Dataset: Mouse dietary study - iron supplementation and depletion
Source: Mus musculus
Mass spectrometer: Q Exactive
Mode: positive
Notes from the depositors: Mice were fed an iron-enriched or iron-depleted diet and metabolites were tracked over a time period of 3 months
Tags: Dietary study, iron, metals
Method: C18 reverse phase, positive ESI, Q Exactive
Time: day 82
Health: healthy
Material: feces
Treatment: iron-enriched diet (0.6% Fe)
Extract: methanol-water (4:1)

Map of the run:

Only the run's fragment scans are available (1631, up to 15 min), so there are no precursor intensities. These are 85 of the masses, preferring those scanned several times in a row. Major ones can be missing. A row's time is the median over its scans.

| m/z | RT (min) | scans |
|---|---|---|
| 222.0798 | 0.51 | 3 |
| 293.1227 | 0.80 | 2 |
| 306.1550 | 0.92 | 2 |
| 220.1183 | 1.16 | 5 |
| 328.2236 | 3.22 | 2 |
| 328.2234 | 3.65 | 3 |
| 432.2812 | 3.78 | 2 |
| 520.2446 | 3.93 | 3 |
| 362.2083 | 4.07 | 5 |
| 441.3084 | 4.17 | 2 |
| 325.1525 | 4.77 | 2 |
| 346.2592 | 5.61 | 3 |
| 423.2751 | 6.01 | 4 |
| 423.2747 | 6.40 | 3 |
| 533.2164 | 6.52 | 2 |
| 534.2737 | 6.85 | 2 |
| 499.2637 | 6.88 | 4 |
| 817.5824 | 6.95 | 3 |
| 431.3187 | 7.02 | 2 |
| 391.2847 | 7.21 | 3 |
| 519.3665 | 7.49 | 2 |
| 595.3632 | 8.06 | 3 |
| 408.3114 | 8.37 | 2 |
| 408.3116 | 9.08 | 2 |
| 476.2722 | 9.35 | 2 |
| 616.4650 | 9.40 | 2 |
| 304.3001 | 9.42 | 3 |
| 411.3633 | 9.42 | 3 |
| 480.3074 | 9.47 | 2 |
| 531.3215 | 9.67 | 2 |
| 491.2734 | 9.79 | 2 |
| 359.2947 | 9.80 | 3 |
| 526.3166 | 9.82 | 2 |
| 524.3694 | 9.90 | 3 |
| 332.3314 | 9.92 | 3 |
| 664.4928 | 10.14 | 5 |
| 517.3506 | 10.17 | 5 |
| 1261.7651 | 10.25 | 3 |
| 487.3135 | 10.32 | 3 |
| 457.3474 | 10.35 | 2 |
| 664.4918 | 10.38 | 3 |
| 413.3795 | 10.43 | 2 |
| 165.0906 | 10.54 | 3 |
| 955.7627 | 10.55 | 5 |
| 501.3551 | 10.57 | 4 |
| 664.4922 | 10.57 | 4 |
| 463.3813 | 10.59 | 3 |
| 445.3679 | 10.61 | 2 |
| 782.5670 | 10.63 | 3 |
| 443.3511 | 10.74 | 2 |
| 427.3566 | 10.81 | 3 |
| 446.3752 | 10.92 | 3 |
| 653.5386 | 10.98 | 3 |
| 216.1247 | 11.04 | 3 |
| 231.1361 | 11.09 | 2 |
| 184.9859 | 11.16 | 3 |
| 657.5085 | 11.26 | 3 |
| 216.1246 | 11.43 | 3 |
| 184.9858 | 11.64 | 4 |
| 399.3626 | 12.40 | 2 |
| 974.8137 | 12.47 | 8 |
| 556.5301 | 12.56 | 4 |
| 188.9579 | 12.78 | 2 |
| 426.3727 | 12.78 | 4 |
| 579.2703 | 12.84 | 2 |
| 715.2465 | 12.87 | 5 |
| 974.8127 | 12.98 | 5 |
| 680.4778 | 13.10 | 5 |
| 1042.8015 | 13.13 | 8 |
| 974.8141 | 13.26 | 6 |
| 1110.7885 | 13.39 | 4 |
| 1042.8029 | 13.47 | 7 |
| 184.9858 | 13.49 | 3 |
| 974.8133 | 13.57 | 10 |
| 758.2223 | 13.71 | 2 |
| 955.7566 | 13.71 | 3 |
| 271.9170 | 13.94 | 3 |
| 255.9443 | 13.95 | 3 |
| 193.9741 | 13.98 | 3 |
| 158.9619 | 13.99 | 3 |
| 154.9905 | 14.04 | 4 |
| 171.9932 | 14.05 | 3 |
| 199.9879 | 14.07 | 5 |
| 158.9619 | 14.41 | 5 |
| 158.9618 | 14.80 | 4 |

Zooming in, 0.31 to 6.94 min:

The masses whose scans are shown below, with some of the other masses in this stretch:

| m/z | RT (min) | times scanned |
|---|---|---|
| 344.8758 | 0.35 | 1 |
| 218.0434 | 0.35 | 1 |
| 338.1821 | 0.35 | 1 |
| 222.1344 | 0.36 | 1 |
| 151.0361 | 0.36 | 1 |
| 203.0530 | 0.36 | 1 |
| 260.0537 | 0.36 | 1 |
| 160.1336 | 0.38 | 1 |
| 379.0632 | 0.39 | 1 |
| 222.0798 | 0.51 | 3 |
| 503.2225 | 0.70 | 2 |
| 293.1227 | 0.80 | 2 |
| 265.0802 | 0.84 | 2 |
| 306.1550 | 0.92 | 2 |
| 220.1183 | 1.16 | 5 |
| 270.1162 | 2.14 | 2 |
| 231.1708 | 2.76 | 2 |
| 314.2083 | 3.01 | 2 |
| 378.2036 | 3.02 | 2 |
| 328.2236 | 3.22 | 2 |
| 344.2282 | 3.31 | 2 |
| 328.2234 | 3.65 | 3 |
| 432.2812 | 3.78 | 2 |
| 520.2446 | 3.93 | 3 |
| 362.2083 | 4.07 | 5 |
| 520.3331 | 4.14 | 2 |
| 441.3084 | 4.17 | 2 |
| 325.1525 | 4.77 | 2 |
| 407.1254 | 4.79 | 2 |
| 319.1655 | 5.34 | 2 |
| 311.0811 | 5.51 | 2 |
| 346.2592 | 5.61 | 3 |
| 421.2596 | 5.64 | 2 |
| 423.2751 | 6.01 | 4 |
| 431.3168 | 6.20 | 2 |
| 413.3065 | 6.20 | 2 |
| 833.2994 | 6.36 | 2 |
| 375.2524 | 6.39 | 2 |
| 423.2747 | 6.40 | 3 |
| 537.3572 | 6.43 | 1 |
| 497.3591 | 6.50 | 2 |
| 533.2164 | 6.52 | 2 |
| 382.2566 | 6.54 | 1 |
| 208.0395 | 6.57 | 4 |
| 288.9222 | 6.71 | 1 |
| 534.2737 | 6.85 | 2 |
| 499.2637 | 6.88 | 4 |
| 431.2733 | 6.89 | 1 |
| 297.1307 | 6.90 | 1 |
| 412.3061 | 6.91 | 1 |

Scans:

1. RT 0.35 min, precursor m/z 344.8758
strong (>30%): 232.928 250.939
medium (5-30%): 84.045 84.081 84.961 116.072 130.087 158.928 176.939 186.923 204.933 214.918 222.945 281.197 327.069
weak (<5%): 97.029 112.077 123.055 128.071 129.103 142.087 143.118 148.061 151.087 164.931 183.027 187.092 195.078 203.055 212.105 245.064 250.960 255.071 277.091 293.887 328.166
Likely inorganic or metal-containing ion. Estimated probability 0.80.

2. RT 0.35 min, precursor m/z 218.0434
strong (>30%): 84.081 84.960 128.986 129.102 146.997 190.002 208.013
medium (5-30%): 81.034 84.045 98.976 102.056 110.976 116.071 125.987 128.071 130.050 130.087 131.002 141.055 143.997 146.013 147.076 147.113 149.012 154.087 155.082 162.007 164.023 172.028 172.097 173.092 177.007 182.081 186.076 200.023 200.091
Fragments with one fitting formula: 155.082 C7H11N2O2+, 130.050 C5H8NO3+, 84.045 C4H6NO+, 81.034 C5H5O+. Often a marker: 84.045 (glutamate or glutamine fragment); isomers are possible.

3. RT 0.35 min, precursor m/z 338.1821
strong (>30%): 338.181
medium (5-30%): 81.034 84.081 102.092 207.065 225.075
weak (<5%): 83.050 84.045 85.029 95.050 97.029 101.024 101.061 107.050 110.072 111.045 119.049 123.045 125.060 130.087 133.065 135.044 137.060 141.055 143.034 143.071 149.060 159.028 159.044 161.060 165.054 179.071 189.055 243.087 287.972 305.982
Fragments with one fitting formula: 143.071 C7H11O3+, 130.087 C6H12NO2+, 125.060 C7H9O2+, 123.045 C7H7O2+, 111.045 C6H7O2+, 110.072 C5H8N3+, 107.050 C7H7O+, 102.092 C5H12NO+, 101.061 C5H9O2+, 101.024 C4H5O3+, 97.029 C5H5O2+, 95.050 C6H7O+, 85.029 C4H5O2+, 84.081 C5H10N+, 84.045 C4H6NO+, 83.050 C5H7O+, 81.034 C5H5O+. Often a marker: 84.081 (lysine or pipecolate immonium); isomers are possible. Ranked ion formulas (unconfirmed): C15H24N5O4+ 0.19.

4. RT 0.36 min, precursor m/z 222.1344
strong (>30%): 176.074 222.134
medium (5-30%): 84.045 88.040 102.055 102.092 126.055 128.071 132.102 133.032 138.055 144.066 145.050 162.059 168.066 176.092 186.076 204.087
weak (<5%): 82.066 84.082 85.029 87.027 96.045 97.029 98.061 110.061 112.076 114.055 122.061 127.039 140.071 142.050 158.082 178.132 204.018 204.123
Precursor loses C2H6O to 176.092. Fragments with one fitting formula: 132.102 C6H14NO2+, 102.092 C5H12NO+, 102.055 C4H8NO2+, 88.040 C3H6NO2+, 84.082 C5H10N+.

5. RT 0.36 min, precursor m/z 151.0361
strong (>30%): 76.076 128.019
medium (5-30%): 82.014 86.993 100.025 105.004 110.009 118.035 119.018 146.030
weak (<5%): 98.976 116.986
Probably not a sample metabolite as such: magnesium adduct ion, MgC5H7N2O2+. A better scan would help confirm this. Estimated probability 0.71.

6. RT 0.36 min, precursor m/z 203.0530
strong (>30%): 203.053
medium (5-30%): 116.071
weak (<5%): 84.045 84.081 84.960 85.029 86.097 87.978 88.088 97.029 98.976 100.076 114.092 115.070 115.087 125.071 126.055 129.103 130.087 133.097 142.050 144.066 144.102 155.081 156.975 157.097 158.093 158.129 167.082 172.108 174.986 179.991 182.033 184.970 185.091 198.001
Fragments with one fitting formula: 126.055 C6H8NO2+, 84.045 C4H6NO+.

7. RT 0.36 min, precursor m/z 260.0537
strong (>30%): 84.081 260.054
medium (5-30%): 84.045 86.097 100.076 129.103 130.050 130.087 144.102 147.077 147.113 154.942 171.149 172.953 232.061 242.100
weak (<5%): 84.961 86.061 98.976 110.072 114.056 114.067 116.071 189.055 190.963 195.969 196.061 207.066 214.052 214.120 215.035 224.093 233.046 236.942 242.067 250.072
Fragments with one fitting formula: 130.050 C5H8NO3+, 116.071 C5H10NO2+, 114.067 C4H8N3O+, 114.056 C5H8NO2+, 100.076 C5H10NO+, 84.045 C4H6NO+. Often a marker: 84.045 (glutamate or glutamine fragment); isomers are possible.

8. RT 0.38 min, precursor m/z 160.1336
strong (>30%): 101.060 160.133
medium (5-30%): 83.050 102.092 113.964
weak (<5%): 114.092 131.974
C8H18NO2+; most likely C8H18NO2 as [M]+. No structure assigned. Estimated probability 0.70.
Annotated peaks: 83.050 = C5H7O+ | 101.060 = C5H9O2+ loss of C3H9N | 102.092 = C5H12NO+ loss of C3H6O | 160.133 = C8H18NO2+ (precursor)
Possible structures for C8H18NO2 [M]+ (probability): 0.46 (2-hydroxy-4-oxopentyl)-trimethylazanium, CC(=O)CC(O)C[N+](C)(C)C | 0.54 other

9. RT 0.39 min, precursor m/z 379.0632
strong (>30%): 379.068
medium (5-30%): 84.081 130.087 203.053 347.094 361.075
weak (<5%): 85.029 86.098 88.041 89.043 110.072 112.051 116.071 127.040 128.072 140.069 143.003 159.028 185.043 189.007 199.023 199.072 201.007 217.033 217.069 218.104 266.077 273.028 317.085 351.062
Fragments with one fitting formula: 130.087 C6H12NO2+, 128.072 C6H10NO2+, 127.040 C6H7O3+, 116.071 C5H10NO2+, 85.029 C4H5O2+, 84.081 C5H10N+. Often a marker: 84.081 (lysine or pipecolate immonium); isomers are possible.

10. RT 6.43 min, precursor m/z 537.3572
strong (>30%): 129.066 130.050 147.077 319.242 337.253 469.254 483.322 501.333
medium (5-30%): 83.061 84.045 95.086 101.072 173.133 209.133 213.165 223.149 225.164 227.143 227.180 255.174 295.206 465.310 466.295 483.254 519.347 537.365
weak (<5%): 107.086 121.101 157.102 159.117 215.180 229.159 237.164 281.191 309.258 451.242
Precursor loses H2O to 519.347. Fragments with one fitting formula: 173.133 C13H17+, 147.077 C5H11N2O3+, 130.050 C5H8NO3+, 129.066 C5H9N2O2+, 101.072 C4H9N2O+, 95.086 C7H11+, 84.045 C4H6NO+, 83.061 C4H7N2+. Often a marker: 84.045 (glutamate or glutamine fragment); isomers are possible.

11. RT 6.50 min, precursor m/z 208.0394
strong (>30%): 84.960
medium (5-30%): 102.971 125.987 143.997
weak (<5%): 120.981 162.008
Probably not a sample metabolite as such: calcium adduct ion, CaC7H10N3O2+. Estimated probability 0.80.

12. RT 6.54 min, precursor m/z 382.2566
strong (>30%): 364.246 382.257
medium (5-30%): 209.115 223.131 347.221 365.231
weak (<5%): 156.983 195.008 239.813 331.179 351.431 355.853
Ion formula probably C19H37NNaO5+. Estimated probability 0.64.
Annotated peaks: 209.115 = C10H18NaO3+ | 223.131 = C11H20NaO3+ | 364.246 = C19H35NNaO4+ loss of H2O | 365.231 = C19H34NaO5+ loss of NH3 | 382.257 = C19H37NNaO5+ (precursor)

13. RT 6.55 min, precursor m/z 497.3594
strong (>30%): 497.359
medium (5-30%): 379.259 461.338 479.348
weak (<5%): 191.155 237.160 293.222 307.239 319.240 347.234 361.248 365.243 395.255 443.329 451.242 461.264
Ion formula probably C27H49N2O6+. A better scan would help confirm this. Estimated probability 0.75.
Annotated peaks: 191.155 = C12H19N2+ | 237.160 = C13H21N2O2+ | 307.239 = C18H31N2O2+ | 365.243 = C20H33N2O4+ | 379.259 = C21H35N2O4+ | 443.329 = C27H43N2O3+ loss of 3 H2O | 461.338 = C27H45N2O4+ loss of 2 H2O | 479.348 = C27H47N2O5+ loss of H2O | 497.359 = C27H49N2O6+ (precursor)

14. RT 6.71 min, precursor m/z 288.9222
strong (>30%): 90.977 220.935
Likely inorganic or metal-containing ion. A better scan would help confirm this. Estimated probability 0.78.

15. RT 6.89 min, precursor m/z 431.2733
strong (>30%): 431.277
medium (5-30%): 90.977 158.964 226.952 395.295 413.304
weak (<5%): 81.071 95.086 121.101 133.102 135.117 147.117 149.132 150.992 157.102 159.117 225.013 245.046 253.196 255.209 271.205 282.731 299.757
Fragments with one fitting formula: 159.117 C12H15+, 157.102 C12H13+, 149.132 C11H17+, 147.117 C11H15+, 135.117 C10H15+, 133.102 C10H13+, 121.101 C9H13+, 95.086 C7H11+, 81.071 C6H9+.

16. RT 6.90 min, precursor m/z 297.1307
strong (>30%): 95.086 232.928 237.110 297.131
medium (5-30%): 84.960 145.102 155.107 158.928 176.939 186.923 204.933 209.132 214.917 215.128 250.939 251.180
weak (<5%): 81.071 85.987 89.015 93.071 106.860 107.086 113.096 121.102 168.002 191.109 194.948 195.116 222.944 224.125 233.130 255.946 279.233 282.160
C13H22NaO6+; most likely C13H22O6 as [M+Na]+. No structure assigned.

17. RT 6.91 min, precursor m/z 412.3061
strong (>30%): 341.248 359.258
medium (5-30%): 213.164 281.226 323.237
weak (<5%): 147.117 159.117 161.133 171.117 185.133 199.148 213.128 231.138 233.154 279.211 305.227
Tentatively Norcholic acid, CC(CC(=O)O)C1CCC2C3C(O)CC4CC(O)CCC4(C)C3CC(O)C12C (C23H38O5, [M+NH4]+). Estimated probability 0.53.
Annotated peaks: 159.117 = C12H15+ | 213.128 = C15H17O+ | 213.164 = C16H21+ | 281.226 = C21H29+ | 323.237 = C23H31O+ | 341.248 = C23H33O2+ | 359.258 = C23H35O3+ loss of 2 H2O + NH3
Possible structures for C23H38O5 [M+NH4]+ (probability): 0.53 Norcholic acid, CC(CC(=O)O)C1CCC2C3C(O)CC4CC(O)CCC4(C)C3CC(O)C12C | 0.08 CC(CCC(=O)O)C1CCC2C1C(O)CC1C2C(O)CC2CC(O)CCC21C | 0.05 CC(CCC(=O)O)C1CCC2C3C(O)CC4CC(O)CCC4C3CC(O)C12C | 0.04 Noravicholic acid, CC(CC(=O)O)C1C(O)CC2C3C(O)CC4CC(O)CCC4(C)C3CCC21C | 0.04 CC(CCC(=O)O)C1C(O)CC2C1CCC1C2C(O)CC2CC(O)CCC21C | 0.26 other

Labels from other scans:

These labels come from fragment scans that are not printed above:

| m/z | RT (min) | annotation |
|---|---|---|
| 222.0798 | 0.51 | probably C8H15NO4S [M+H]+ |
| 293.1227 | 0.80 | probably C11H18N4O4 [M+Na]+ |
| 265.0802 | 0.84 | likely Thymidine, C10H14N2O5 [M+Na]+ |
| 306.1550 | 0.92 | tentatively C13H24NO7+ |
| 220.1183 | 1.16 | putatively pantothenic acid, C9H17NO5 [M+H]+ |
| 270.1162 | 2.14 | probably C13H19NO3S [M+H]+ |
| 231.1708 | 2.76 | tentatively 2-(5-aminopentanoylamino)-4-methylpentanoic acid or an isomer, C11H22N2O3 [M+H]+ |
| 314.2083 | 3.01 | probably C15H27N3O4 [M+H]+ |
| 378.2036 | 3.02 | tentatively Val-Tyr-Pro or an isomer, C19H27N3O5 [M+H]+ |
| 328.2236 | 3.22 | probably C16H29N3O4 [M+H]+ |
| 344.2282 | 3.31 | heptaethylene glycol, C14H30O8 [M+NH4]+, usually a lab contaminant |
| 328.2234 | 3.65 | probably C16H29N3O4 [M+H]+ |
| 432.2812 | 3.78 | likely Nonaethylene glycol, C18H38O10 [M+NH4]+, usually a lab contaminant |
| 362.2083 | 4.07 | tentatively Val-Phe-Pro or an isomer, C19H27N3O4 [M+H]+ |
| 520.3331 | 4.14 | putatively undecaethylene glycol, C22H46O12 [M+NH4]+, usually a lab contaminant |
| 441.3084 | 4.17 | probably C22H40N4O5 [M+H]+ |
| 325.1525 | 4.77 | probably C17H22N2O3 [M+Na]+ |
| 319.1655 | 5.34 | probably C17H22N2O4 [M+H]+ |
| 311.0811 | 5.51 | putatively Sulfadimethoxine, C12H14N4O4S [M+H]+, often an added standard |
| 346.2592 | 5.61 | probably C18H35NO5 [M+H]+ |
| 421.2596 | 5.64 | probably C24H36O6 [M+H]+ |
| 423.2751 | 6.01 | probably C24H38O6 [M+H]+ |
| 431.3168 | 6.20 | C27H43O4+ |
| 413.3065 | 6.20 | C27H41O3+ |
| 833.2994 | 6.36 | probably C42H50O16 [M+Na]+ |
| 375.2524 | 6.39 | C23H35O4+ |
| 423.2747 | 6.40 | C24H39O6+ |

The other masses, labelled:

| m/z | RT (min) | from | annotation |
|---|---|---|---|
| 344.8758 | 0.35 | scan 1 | probably an inorganic or metal-containing ion |
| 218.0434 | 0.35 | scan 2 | unlabelled |
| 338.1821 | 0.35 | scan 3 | unlabelled |
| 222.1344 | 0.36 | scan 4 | unlabelled |
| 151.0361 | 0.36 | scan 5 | probably a magnesium adduct ion |
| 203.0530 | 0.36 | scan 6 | unlabelled |
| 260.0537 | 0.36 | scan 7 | unlabelled |
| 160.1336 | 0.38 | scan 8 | probably C8H18NO2 [M]+ |
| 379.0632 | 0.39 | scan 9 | unlabelled |
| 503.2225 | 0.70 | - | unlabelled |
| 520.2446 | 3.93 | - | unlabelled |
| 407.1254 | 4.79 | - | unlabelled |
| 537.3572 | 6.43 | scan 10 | unlabelled |
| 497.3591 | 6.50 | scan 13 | tentatively C27H49N2O6+ |
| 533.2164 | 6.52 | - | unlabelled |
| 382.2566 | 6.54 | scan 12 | tentatively C19H37NNaO5+ |
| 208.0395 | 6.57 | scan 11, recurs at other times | probably a calcium adduct ion (perhaps background, or a peak's tail) |
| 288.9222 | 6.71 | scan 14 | probably an inorganic or metal-containing ion |
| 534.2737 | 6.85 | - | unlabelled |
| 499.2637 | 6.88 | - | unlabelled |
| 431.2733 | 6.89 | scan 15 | unlabelled |
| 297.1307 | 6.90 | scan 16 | probably C13H22O6 [M+Na]+ |
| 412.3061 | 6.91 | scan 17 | tentatively Norcholic acid, C23H38O5 [M+NH4]+ |